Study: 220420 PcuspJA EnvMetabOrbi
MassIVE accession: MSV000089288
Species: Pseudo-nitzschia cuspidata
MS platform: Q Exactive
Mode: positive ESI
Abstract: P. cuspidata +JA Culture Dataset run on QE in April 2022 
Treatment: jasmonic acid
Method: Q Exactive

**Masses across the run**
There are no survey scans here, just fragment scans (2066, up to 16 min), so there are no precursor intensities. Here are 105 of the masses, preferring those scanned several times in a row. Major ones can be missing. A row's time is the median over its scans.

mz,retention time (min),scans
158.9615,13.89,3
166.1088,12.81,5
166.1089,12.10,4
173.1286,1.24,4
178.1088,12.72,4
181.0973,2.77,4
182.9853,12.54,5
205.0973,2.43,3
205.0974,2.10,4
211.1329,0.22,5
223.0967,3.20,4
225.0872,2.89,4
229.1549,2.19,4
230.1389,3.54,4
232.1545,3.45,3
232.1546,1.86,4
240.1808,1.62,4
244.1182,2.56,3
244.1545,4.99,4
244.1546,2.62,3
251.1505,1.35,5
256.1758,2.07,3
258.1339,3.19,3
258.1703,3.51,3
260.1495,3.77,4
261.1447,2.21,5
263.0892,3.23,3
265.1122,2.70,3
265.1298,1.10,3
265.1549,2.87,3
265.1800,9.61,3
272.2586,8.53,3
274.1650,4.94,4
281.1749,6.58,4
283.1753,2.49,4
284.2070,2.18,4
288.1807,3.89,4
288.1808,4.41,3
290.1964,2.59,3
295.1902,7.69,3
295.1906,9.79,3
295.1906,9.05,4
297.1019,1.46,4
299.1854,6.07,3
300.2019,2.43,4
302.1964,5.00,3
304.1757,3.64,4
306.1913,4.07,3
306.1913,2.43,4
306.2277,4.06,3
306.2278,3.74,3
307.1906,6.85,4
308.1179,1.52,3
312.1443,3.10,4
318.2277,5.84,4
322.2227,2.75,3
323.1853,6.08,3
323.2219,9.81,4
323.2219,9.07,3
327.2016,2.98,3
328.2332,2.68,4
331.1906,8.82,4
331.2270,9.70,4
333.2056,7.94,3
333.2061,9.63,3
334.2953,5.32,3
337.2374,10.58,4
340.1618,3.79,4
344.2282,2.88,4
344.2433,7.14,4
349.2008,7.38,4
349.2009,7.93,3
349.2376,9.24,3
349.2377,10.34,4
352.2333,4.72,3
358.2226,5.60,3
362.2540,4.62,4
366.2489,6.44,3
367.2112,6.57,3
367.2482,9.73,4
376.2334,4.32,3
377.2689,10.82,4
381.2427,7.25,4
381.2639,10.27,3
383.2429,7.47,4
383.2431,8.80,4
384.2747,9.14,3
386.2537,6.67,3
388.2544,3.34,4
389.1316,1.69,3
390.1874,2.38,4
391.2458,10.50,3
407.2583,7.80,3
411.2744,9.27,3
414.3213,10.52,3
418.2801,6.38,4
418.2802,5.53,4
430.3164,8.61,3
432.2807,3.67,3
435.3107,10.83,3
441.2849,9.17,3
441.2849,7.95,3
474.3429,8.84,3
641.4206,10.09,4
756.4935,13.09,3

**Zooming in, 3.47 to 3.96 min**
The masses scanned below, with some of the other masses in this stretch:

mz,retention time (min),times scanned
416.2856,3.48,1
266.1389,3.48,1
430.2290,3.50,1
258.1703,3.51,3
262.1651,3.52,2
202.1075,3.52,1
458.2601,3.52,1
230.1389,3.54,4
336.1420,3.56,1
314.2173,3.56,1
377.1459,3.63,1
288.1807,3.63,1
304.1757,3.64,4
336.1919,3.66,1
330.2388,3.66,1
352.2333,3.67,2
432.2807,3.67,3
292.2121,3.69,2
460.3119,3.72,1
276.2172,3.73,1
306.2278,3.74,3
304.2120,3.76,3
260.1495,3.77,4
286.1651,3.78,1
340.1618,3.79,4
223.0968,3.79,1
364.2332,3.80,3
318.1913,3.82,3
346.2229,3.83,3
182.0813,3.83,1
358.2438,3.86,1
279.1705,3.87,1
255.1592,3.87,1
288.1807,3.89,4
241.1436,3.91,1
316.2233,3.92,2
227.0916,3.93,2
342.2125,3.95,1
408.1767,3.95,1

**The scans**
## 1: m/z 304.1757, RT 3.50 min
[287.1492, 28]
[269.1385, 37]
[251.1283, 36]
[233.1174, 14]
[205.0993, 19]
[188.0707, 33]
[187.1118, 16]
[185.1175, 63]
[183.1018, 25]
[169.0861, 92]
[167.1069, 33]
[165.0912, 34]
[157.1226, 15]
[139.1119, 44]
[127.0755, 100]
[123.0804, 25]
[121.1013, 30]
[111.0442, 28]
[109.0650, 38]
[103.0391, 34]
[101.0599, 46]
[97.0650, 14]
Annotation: Ion formula C14H26NO6+; adduct and structure open. Estimated probability 1.00.
Assigned peaks:
m/z 97.0650 C6H9O+
m/z 101.0599 C5H9O2+
m/z 103.0391 C4H7O3+
m/z 109.0650 C7H9O+
m/z 111.0442 C6H7O2+
m/z 127.0755 C7H11O2+
m/z 139.1119 C9H15O+
m/z 157.1226 C9H17O2+
m/z 165.0912 C10H13O2+
m/z 167.1069 C10H15O2+
m/z 169.0861 C9H13O3+
m/z 183.1018 C10H15O3+
m/z 185.1175 C10H17O3+
m/z 187.1118 C13H15O+
m/z 188.0707 C11H10NO2+
m/z 233.1174 C14H17O3+
m/z 251.1283 C14H19O4+ loss of 2 H2O + NH3
m/z 269.1385 C14H21O5+ loss of H2O + NH3
m/z 287.1492 C14H23O6+ loss of NH3

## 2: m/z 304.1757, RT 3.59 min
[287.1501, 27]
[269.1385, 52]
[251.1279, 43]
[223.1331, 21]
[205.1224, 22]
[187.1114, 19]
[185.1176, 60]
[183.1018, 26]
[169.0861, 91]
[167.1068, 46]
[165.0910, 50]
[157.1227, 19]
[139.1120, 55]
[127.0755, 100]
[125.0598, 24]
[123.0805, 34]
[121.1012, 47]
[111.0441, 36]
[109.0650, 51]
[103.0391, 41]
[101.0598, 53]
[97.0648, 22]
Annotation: Ion C14H26NO6+, likely [M+NH4]+ of C14H22O6; structure open. Estimated probability 0.98.
Assigned peaks:
m/z 97.0648 C6H9O+
m/z 101.0598 C5H9O2+
m/z 103.0391 C4H7O3+
m/z 109.0650 C7H9O+
m/z 111.0441 C6H7O2+
m/z 125.0598 C7H9O2+
m/z 127.0755 C7H11O2+
m/z 139.1120 C9H15O+
m/z 157.1227 C9H17O2+
m/z 165.0910 C10H13O2+
m/z 167.1068 C10H15O2+
m/z 169.0861 C9H13O3+
m/z 183.1018 C10H15O3+
m/z 185.1176 C10H17O3+
m/z 187.1114 C13H15O+
m/z 205.1224 C13H17O2+
m/z 223.1331 C13H19O3+
m/z 251.1279 C14H19O4+ loss of 2 H2O + NH3
m/z 269.1385 C14H21O5+ loss of H2O + NH3
m/z 287.1501 C14H23O6+ loss of NH3

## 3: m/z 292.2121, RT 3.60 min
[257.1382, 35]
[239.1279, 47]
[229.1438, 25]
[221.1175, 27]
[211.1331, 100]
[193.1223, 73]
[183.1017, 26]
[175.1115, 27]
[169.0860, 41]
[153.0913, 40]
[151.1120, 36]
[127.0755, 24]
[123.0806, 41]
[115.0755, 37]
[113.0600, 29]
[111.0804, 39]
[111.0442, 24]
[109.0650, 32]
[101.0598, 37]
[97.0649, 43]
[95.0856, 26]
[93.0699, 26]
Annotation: Ion formula probably C14H30NO5+. Estimated probability 0.65.
Assigned peaks:
m/z 93.0699 C7H9+
m/z 95.0856 C7H11+
m/z 97.0649 C6H9O+
m/z 101.0598 C5H9O2+
m/z 109.0650 C7H9O+
m/z 111.0442 C6H7O2+
m/z 111.0804 C7H11O+
m/z 113.0600 C6H9O2+
m/z 115.0755 C6H11O2+
m/z 127.0755 C7H11O2+
m/z 151.1120 C10H15O+
m/z 153.0913 C9H13O2+
m/z 175.1115 C12H15O+
m/z 193.1223 C12H17O2+
m/z 211.1331 C12H19O3+
m/z 229.1438 C12H21O4+

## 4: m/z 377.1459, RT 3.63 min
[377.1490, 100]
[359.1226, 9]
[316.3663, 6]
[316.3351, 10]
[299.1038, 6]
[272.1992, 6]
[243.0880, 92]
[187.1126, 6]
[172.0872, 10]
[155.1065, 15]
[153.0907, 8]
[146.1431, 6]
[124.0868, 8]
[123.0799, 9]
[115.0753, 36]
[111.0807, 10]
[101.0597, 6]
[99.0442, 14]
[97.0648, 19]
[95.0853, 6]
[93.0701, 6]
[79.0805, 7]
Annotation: Small ions: 172.0872 C10H10N3+, 155.1065 C9H15O2+, 124.0868 C6H10N3+, 115.0753 C6H11O2+, 111.0807 C7H11O+, 101.0597 C5H9O2+, 99.0442 C5H7O2+, 97.0648 C6H9O+, 95.0853 C7H11+, 93.0701 C7H9+. Ranked ion formulas (unconfirmed): C17H21N4O6+ 0.34.

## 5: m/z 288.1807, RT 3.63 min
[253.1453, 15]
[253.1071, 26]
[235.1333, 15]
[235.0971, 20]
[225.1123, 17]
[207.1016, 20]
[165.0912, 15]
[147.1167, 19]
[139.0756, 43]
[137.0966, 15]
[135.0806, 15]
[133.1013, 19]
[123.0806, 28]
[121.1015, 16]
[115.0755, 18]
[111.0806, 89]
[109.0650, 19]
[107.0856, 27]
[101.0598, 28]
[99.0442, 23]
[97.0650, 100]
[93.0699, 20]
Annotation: Ion C14H26NO5+, likely [M+NH4]+ of C14H22O5; structure open. Estimated probability 0.98.
Assigned peaks:
m/z 93.0699 C7H9+
m/z 97.0650 C6H9O+
m/z 99.0442 C5H7O2+
m/z 101.0598 C5H9O2+
m/z 107.0856 C8H11+
m/z 109.0650 C7H9O+
m/z 111.0806 C7H11O+
m/z 115.0755 C6H11O2+
m/z 135.0806 C9H11O+
m/z 139.0756 C8H11O2+
m/z 147.1167 C11H15+
m/z 207.1016 C12H15O3+
m/z 225.1123 C12H17O4+
m/z 235.1333 C14H19O3+ loss of 2 H2O + NH3

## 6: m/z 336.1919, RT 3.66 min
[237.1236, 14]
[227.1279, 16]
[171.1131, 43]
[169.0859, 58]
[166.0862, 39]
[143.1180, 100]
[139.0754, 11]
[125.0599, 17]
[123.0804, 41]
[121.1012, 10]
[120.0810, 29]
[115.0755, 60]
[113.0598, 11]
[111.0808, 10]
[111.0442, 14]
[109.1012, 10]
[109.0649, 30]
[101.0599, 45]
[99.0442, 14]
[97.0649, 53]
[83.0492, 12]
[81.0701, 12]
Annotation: Ion formula probably C17H26N3O4+. Estimated probability 0.60.
Assigned peaks:
m/z 81.0701 C6H9+
m/z 83.0492 C5H7O+
m/z 97.0649 C6H9O+
m/z 99.0442 C5H7O2+
m/z 101.0599 C5H9O2+
m/z 109.0649 C7H9O+
m/z 109.1012 C8H13+
m/z 111.0442 C6H7O2+
m/z 111.0808 C7H11O+
m/z 113.0598 C6H9O2+
m/z 115.0755 C6H11O2+
m/z 120.0810 C8H10N+
m/z 125.0599 C7H9O2+
m/z 139.0754 C8H11O2+
m/z 143.1180 C7H15N2O+
m/z 166.0862 C9H12NO2+
m/z 169.0859 C9H13O3+
m/z 171.1131 C8H15N2O2+
m/z 227.1279 C12H19O4+
m/z 237.1236 C12H17N2O3+ loss of C5H9NO
Chance of each structure for C17H25N3O4 [M+H]+:
Gly-Leu-Phe, CC(C)CC(NC(=O)CN)C(=O)NC(Cc1ccccc1)C(=O)O, p=0.29
none of these, p=0.71

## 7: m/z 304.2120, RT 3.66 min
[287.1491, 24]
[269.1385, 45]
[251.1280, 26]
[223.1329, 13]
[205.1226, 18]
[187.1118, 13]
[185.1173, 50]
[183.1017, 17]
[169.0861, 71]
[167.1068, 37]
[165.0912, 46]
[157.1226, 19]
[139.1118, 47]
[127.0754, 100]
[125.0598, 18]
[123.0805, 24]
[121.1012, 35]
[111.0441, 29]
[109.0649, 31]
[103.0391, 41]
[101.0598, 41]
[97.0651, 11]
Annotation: Ion formula probably C15H30NO5+. Estimated probability 0.64.
Assigned peaks:
m/z 97.0651 C6H9O+
m/z 101.0598 C5H9O2+
m/z 103.0391 C4H7O3+
m/z 109.0649 C7H9O+
m/z 111.0441 C6H7O2+
m/z 125.0598 C7H9O2+
m/z 127.0754 C7H11O2+
m/z 139.1118 C9H15O+
m/z 157.1226 C9H17O2+
m/z 165.0912 C10H13O2+
m/z 167.1068 C10H15O2+
m/z 185.1173 C10H17O3+
m/z 187.1118 C13H15O+
m/z 205.1226 C13H17O2+
m/z 223.1329 C13H19O3+

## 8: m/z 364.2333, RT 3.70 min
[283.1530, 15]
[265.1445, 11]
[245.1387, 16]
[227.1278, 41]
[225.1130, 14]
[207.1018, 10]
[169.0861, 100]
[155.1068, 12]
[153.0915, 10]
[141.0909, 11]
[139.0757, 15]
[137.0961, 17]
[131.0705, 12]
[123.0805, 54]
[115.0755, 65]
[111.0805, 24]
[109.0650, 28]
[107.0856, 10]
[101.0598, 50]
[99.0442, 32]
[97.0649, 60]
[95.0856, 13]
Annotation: Ion C17H34NO7+, likely [M+NH4]+ of C17H30O7; structure open. Estimated probability 0.89.
Assigned peaks:
m/z 95.0856 C7H11+
m/z 97.0649 C6H9O+
m/z 99.0442 C5H7O2+
m/z 101.0598 C5H9O2+
m/z 107.0856 C8H11+
m/z 109.0650 C7H9O+
m/z 111.0805 C7H11O+
m/z 115.0755 C6H11O2+
m/z 131.0705 C6H11O3+
m/z 139.0757 C8H11O2+
m/z 141.0909 C8H13O2+
m/z 153.0915 C9H13O2+
m/z 155.1068 C9H15O2+
m/z 169.0861 C9H13O3+
m/z 245.1387 C12H21O5+
m/z 265.1445 C15H21O4+

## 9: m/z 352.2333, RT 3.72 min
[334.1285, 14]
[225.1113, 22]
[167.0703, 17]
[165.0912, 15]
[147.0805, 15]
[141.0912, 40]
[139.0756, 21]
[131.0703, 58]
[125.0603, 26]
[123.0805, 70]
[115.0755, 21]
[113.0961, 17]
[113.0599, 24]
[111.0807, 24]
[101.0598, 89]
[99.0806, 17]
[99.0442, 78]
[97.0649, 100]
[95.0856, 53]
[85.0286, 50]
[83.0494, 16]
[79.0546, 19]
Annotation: Ion formula probably C16H34NO7+. Estimated probability 0.57.
Assigned peaks:
m/z 79.0546 C6H7+
m/z 83.0494 C5H7O+
m/z 85.0286 C4H5O2+
m/z 95.0856 C7H11+
m/z 97.0649 C6H9O+
m/z 99.0442 C5H7O2+
m/z 99.0806 C6H11O+
m/z 101.0598 C5H9O2+
m/z 111.0807 C7H11O+
m/z 113.0599 C6H9O2+
m/z 113.0961 C7H13O+
m/z 115.0755 C6H11O2+
m/z 125.0603 C7H9O2+
m/z 131.0703 C6H11O3+
m/z 139.0756 C8H11O2+
m/z 141.0912 C8H13O2+
m/z 147.0805 C10H11O+
m/z 165.0912 C10H13O2+
m/z 167.0703 C9H11O3+

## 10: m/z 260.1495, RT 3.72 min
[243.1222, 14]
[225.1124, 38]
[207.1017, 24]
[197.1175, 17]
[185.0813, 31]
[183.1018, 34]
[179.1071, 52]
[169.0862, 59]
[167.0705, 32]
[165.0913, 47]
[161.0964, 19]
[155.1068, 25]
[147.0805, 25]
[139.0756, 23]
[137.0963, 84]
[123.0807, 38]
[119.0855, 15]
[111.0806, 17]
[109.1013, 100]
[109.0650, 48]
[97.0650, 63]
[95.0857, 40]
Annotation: Ion formula C12H22NO5+; adduct and structure open. Estimated probability 1.00.
Assigned peaks:
m/z 95.0857 C7H11+
m/z 97.0650 C6H9O+
m/z 109.0650 C7H9O+
m/z 109.1013 C8H13+
m/z 111.0806 C7H11O+
m/z 119.0855 C9H11+
m/z 139.0756 C8H11O2+
m/z 147.0805 C10H11O+
m/z 155.1068 C9H15O2+
m/z 161.0964 C11H13O+
m/z 165.0913 C10H13O2+
m/z 167.0705 C9H11O3+
m/z 169.0862 C9H13O3+ loss of C3H9NO2
m/z 179.1071 C11H15O2+
m/z 183.1018 C10H15O3+ loss of C2H7NO2
m/z 185.0813 C9H13O4+ loss of C3H9NO
m/z 197.1175 C11H17O3+ loss of CH5NO2
m/z 207.1017 C12H15O3+ loss of 2 H2O + NH3
m/z 225.1124 C12H17O4+ loss of H2O + NH3
m/z 243.1222 C12H19O5+ loss of NH3

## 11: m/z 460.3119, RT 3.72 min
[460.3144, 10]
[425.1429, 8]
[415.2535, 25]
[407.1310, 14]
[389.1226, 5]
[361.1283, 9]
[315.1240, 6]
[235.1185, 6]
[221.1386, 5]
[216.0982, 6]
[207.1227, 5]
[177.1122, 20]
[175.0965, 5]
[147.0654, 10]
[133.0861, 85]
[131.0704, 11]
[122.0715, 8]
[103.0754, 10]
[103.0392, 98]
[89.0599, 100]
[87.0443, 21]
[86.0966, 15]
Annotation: Ion C20H46NO10+, likely [M+NH4]+ of C20H42O10; structure open. Estimated probability 0.89.
Assigned peaks:
m/z 87.0443 C4H7O2+
m/z 89.0599 C4H9O2+
m/z 103.0392 C4H7O3+
m/z 103.0754 C5H11O2+
m/z 131.0704 C6H11O3+
m/z 147.0654 C6H11O4+
m/z 175.0965 C8H15O4+
m/z 177.1122 C8H17O4+
m/z 207.1227 C9H19O5+
m/z 221.1386 C10H21O5+
m/z 235.1185 C10H19O6+
m/z 415.2535 C18H39O10+ loss of C2H7N
m/z 460.3144 C20H46NO10+ precursor

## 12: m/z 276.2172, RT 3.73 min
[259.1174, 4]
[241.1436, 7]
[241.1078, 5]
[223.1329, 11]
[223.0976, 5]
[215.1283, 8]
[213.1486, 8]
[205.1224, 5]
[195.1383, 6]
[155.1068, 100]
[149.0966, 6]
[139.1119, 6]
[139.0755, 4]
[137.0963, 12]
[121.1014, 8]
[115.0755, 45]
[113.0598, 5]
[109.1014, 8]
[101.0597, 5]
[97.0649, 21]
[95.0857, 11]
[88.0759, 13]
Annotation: Ion formula probably C14H30NO4+. The call may need more than this one scan.

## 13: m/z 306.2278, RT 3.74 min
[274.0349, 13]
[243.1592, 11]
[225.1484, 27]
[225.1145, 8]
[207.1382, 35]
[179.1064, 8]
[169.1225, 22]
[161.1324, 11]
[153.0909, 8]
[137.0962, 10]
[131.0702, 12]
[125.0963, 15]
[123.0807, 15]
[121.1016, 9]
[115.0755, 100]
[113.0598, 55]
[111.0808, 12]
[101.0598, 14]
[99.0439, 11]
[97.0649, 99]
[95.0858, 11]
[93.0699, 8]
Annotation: Ion C15H32NO5+, likely [M+NH4]+ of C15H28O5; structure open. Estimated probability 0.77.
Assigned peaks:
m/z 93.0699 C7H9+
m/z 95.0858 C7H11+
m/z 97.0649 C6H9O+
m/z 99.0439 C5H7O2+
m/z 101.0598 C5H9O2+
m/z 111.0808 C7H11O+
m/z 113.0598 C6H9O2+
m/z 115.0755 C6H11O2+
m/z 125.0963 C8H13O+
m/z 131.0702 C6H11O3+
m/z 153.0909 C9H13O2+
m/z 161.1324 C12H17+
m/z 207.1382 C13H19O2+
m/z 225.1484 C13H21O3+
m/z 243.1592 C13H23O4+

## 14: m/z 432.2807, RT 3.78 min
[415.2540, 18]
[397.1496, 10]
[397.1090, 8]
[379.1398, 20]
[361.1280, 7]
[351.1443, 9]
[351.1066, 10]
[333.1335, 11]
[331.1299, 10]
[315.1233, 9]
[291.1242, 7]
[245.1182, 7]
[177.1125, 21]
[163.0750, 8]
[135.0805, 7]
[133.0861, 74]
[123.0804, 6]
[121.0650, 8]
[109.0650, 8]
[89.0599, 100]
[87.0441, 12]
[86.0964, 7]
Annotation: [M+NH4]+ of C18H38O10; probably Nonaethylene glycol, OCCOCCOCCOCCOCCOCCOCCOCCOCCO or a near isomer. Estimated probability 0.80.
Assigned peaks:
m/z 87.0441 C4H7O2+
m/z 89.0599 C4H9O2+
m/z 109.0650 C7H9O+
m/z 121.0650 C8H9O+
m/z 135.0805 C9H11O+
m/z 163.0750 C10H11O2+
m/z 177.1125 C8H17O4+
m/z 415.2540 C18H39O10+ loss of NH3
Chance of each structure for C18H38O10 [M+NH4]+:
Nonaethylene glycol, OCCOCCOCCOCCOCCOCCOCCOCCOCCO, p=0.44
none of these, p=0.56

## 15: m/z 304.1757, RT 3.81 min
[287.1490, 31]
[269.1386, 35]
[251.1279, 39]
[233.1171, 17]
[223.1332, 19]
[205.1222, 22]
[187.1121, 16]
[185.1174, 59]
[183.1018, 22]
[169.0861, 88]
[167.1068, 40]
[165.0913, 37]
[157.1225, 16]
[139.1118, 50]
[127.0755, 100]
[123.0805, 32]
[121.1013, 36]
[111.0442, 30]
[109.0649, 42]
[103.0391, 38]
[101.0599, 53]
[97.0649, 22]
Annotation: Ion C14H26NO6+, likely [M+NH4]+ of C14H22O6; structure open. Estimated probability 0.98.
Assigned peaks:
m/z 97.0649 C6H9O+
m/z 101.0599 C5H9O2+
m/z 103.0391 C4H7O3+
m/z 109.0649 C7H9O+
m/z 111.0442 C6H7O2+
m/z 127.0755 C7H11O2+
m/z 139.1118 C9H15O+
m/z 157.1225 C9H17O2+
m/z 165.0913 C10H13O2+
m/z 167.1068 C10H15O2+
m/z 169.0861 C9H13O3+
m/z 183.1018 C10H15O3+
m/z 185.1174 C10H17O3+
m/z 187.1121 C13H15O+
m/z 205.1222 C13H17O2+
m/z 223.1332 C13H19O3+
m/z 233.1171 C14H17O3+
m/z 251.1279 C14H19O4+ loss of 2 H2O + NH3
m/z 269.1386 C14H21O5+ loss of H2O + NH3
m/z 287.1490 C14H23O6+ loss of NH3

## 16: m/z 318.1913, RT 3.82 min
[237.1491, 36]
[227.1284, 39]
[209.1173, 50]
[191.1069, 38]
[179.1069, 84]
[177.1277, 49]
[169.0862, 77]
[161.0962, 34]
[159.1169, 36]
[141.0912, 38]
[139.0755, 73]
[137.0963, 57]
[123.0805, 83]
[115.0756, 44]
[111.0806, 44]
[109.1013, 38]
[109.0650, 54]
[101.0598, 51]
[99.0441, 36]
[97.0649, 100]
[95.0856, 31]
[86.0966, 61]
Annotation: Ion formula C15H28NO6+; adduct and structure open. Estimated probability 0.94.
Assigned peaks:
m/z 95.0856 C7H11+
m/z 97.0649 C6H9O+
m/z 99.0441 C5H7O2+
m/z 101.0598 C5H9O2+
m/z 109.0650 C7H9O+
m/z 109.1013 C8H13+
m/z 111.0806 C7H11O+
m/z 115.0756 C6H11O2+
m/z 139.0755 C8H11O2+
m/z 141.0912 C8H13O2+
m/z 161.0962 C11H13O+
m/z 169.0862 C9H13O3+
m/z 177.1277 C12H17O+
m/z 191.1069 C12H15O2+
m/z 209.1173 C12H17O3+
m/z 227.1284 C12H19O4+ loss of C3H9NO2
m/z 237.1491 C14H21O3+

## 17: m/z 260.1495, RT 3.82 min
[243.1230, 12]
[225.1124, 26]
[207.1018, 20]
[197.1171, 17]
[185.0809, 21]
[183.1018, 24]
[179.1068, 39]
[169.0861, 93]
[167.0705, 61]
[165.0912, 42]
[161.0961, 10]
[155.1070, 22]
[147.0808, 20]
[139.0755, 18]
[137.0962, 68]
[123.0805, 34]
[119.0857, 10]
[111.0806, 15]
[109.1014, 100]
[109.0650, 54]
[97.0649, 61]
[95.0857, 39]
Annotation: Ion formula C12H22NO5+; adduct and structure open. Estimated probability 1.00.
Assigned peaks:
m/z 95.0857 C7H11+
m/z 97.0649 C6H9O+
m/z 109.0650 C7H9O+
m/z 109.1014 C8H13+
m/z 111.0806 C7H11O+
m/z 119.0857 C9H11+
m/z 139.0755 C8H11O2+
m/z 147.0808 C10H11O+
m/z 155.1070 C9H15O2+
m/z 161.0961 C11H13O+
m/z 165.0912 C10H13O2+
m/z 167.0705 C9H11O3+
m/z 169.0861 C9H13O3+ loss of C3H9NO2
m/z 179.1068 C11H15O2+
m/z 183.1018 C10H15O3+ loss of C2H7NO2
m/z 185.0809 C9H13O4+ loss of C3H9NO
m/z 197.1171 C11H17O3+ loss of CH5NO2
m/z 207.1018 C12H15O3+ loss of 2 H2O + NH3
m/z 225.1124 C12H17O4+ loss of H2O + NH3
m/z 243.1230 C12H19O5+ loss of NH3

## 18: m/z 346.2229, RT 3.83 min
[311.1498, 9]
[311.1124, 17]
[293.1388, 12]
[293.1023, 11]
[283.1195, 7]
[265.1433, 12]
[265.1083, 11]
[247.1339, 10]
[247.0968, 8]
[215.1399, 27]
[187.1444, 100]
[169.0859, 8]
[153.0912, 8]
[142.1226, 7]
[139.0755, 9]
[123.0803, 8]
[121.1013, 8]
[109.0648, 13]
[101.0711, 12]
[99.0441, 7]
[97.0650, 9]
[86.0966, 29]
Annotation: Ion formula C17H32NO6+; adduct and structure open. This ion alone may not settle the call. Some main peaks are unassigned, so the spectrum may be mixed.

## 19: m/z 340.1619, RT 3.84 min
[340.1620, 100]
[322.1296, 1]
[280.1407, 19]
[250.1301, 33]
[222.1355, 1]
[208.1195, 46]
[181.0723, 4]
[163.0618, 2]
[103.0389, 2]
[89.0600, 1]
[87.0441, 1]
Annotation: Precursor loses C2H4O2 to 280.1407, C5H8O4 to 208.1195. Small ions: 103.0389 C4H7O3+.

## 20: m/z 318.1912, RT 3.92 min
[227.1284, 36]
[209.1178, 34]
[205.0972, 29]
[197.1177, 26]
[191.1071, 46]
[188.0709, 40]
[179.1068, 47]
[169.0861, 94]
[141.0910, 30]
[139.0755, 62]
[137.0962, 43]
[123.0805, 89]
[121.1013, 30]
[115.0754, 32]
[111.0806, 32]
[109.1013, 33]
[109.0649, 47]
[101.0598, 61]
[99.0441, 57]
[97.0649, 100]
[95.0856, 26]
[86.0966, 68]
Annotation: Ion formula probably C15H28NO6+. A better scan would help confirm this. Estimated probability 0.90.
Assigned peaks:
m/z 95.0856 C7H11+
m/z 97.0649 C6H9O+
m/z 99.0441 C5H7O2+
m/z 101.0598 C5H9O2+
m/z 109.0649 C7H9O+
m/z 109.1013 C8H13+
m/z 111.0806 C7H11O+
m/z 115.0754 C6H11O2+
m/z 139.0755 C8H11O2+
m/z 141.0910 C8H13O2+
m/z 169.0861 C9H13O3+
m/z 191.1071 C12H15O2+
m/z 197.1177 C11H17O3+
m/z 209.1178 C12H17O3+
m/z 227.1284 C12H19O4+ loss of C3H9NO2

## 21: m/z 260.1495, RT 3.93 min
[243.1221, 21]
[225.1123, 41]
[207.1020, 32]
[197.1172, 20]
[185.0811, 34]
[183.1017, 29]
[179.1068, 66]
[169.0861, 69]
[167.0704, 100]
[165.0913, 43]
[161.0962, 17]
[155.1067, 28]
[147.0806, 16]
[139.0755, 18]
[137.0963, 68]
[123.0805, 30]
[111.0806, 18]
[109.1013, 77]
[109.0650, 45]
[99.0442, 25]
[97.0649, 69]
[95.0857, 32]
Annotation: Ion formula C12H22NO5+; adduct and structure open. Estimated probability 1.00.
Assigned peaks:
m/z 95.0857 C7H11+
m/z 97.0649 C6H9O+
m/z 99.0442 C5H7O2+
m/z 109.0650 C7H9O+
m/z 109.1013 C8H13+
m/z 111.0806 C7H11O+
m/z 139.0755 C8H11O2+
m/z 147.0806 C10H11O+
m/z 155.1067 C9H15O2+
m/z 161.0962 C11H13O+
m/z 165.0913 C10H13O2+
m/z 167.0704 C9H11O3+
m/z 169.0861 C9H13O3+ loss of C3H9NO2
m/z 179.1068 C11H15O2+
m/z 183.1017 C10H15O3+ loss of C2H7NO2
m/z 185.0811 C9H13O4+ loss of C3H9NO
m/z 197.1172 C11H17O3+ loss of CH5NO2
m/z 207.1020 C12H15O3+ loss of 2 H2O + NH3
m/z 225.1123 C12H17O4+ loss of H2O + NH3
m/z 243.1221 C12H19O5+ loss of NH3

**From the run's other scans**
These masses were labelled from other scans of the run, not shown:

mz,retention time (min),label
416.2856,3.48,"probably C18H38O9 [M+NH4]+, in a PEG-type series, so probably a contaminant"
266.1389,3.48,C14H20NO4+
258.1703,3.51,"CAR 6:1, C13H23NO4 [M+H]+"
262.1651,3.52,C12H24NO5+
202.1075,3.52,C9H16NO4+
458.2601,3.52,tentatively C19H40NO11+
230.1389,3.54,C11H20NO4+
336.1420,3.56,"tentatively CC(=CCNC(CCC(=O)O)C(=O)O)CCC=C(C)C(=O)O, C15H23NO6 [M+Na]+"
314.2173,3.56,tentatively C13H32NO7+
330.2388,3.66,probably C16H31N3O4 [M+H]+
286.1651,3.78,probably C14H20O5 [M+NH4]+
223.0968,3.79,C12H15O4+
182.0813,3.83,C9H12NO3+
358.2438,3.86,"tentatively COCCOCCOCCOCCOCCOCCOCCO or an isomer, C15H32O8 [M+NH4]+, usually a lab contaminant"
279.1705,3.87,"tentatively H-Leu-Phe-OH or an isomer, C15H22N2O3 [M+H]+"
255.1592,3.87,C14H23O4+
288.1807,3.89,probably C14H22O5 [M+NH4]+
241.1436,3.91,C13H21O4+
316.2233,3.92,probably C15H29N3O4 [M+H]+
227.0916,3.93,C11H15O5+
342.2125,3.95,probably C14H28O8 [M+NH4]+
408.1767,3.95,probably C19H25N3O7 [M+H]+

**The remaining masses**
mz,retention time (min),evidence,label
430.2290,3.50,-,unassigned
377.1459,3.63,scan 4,unassigned
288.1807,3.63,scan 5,probably C14H22O5 [M+NH4]+
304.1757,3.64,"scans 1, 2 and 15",probably C14H22O6 [M+NH4]+
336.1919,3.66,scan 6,tentatively C17H26N3O4+
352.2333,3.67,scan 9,tentatively C16H34NO7+
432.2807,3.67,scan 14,"likely Nonaethylene glycol or an isomer, C18H38O10 [M+NH4]+, usually a lab contaminant"
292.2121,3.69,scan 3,tentatively C14H30NO5+
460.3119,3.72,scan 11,"probably C20H42O10 [M+NH4]+, in a PEG-type series, so probably a contaminant"
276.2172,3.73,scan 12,tentatively C14H30NO4+
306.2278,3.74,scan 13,probably C15H28O5 [M+NH4]+
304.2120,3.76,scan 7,tentatively C15H30NO5+
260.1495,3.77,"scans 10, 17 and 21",C12H22NO5+
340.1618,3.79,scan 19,unassigned
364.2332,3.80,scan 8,probably C17H30O7 [M+NH4]+
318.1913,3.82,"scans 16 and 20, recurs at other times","C15H28NO6+ (perhaps background, or a peak's tail)"
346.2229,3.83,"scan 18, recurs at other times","probably C17H32NO6+ (the spectrum may be mixed) (perhaps background, or a peak's tail)"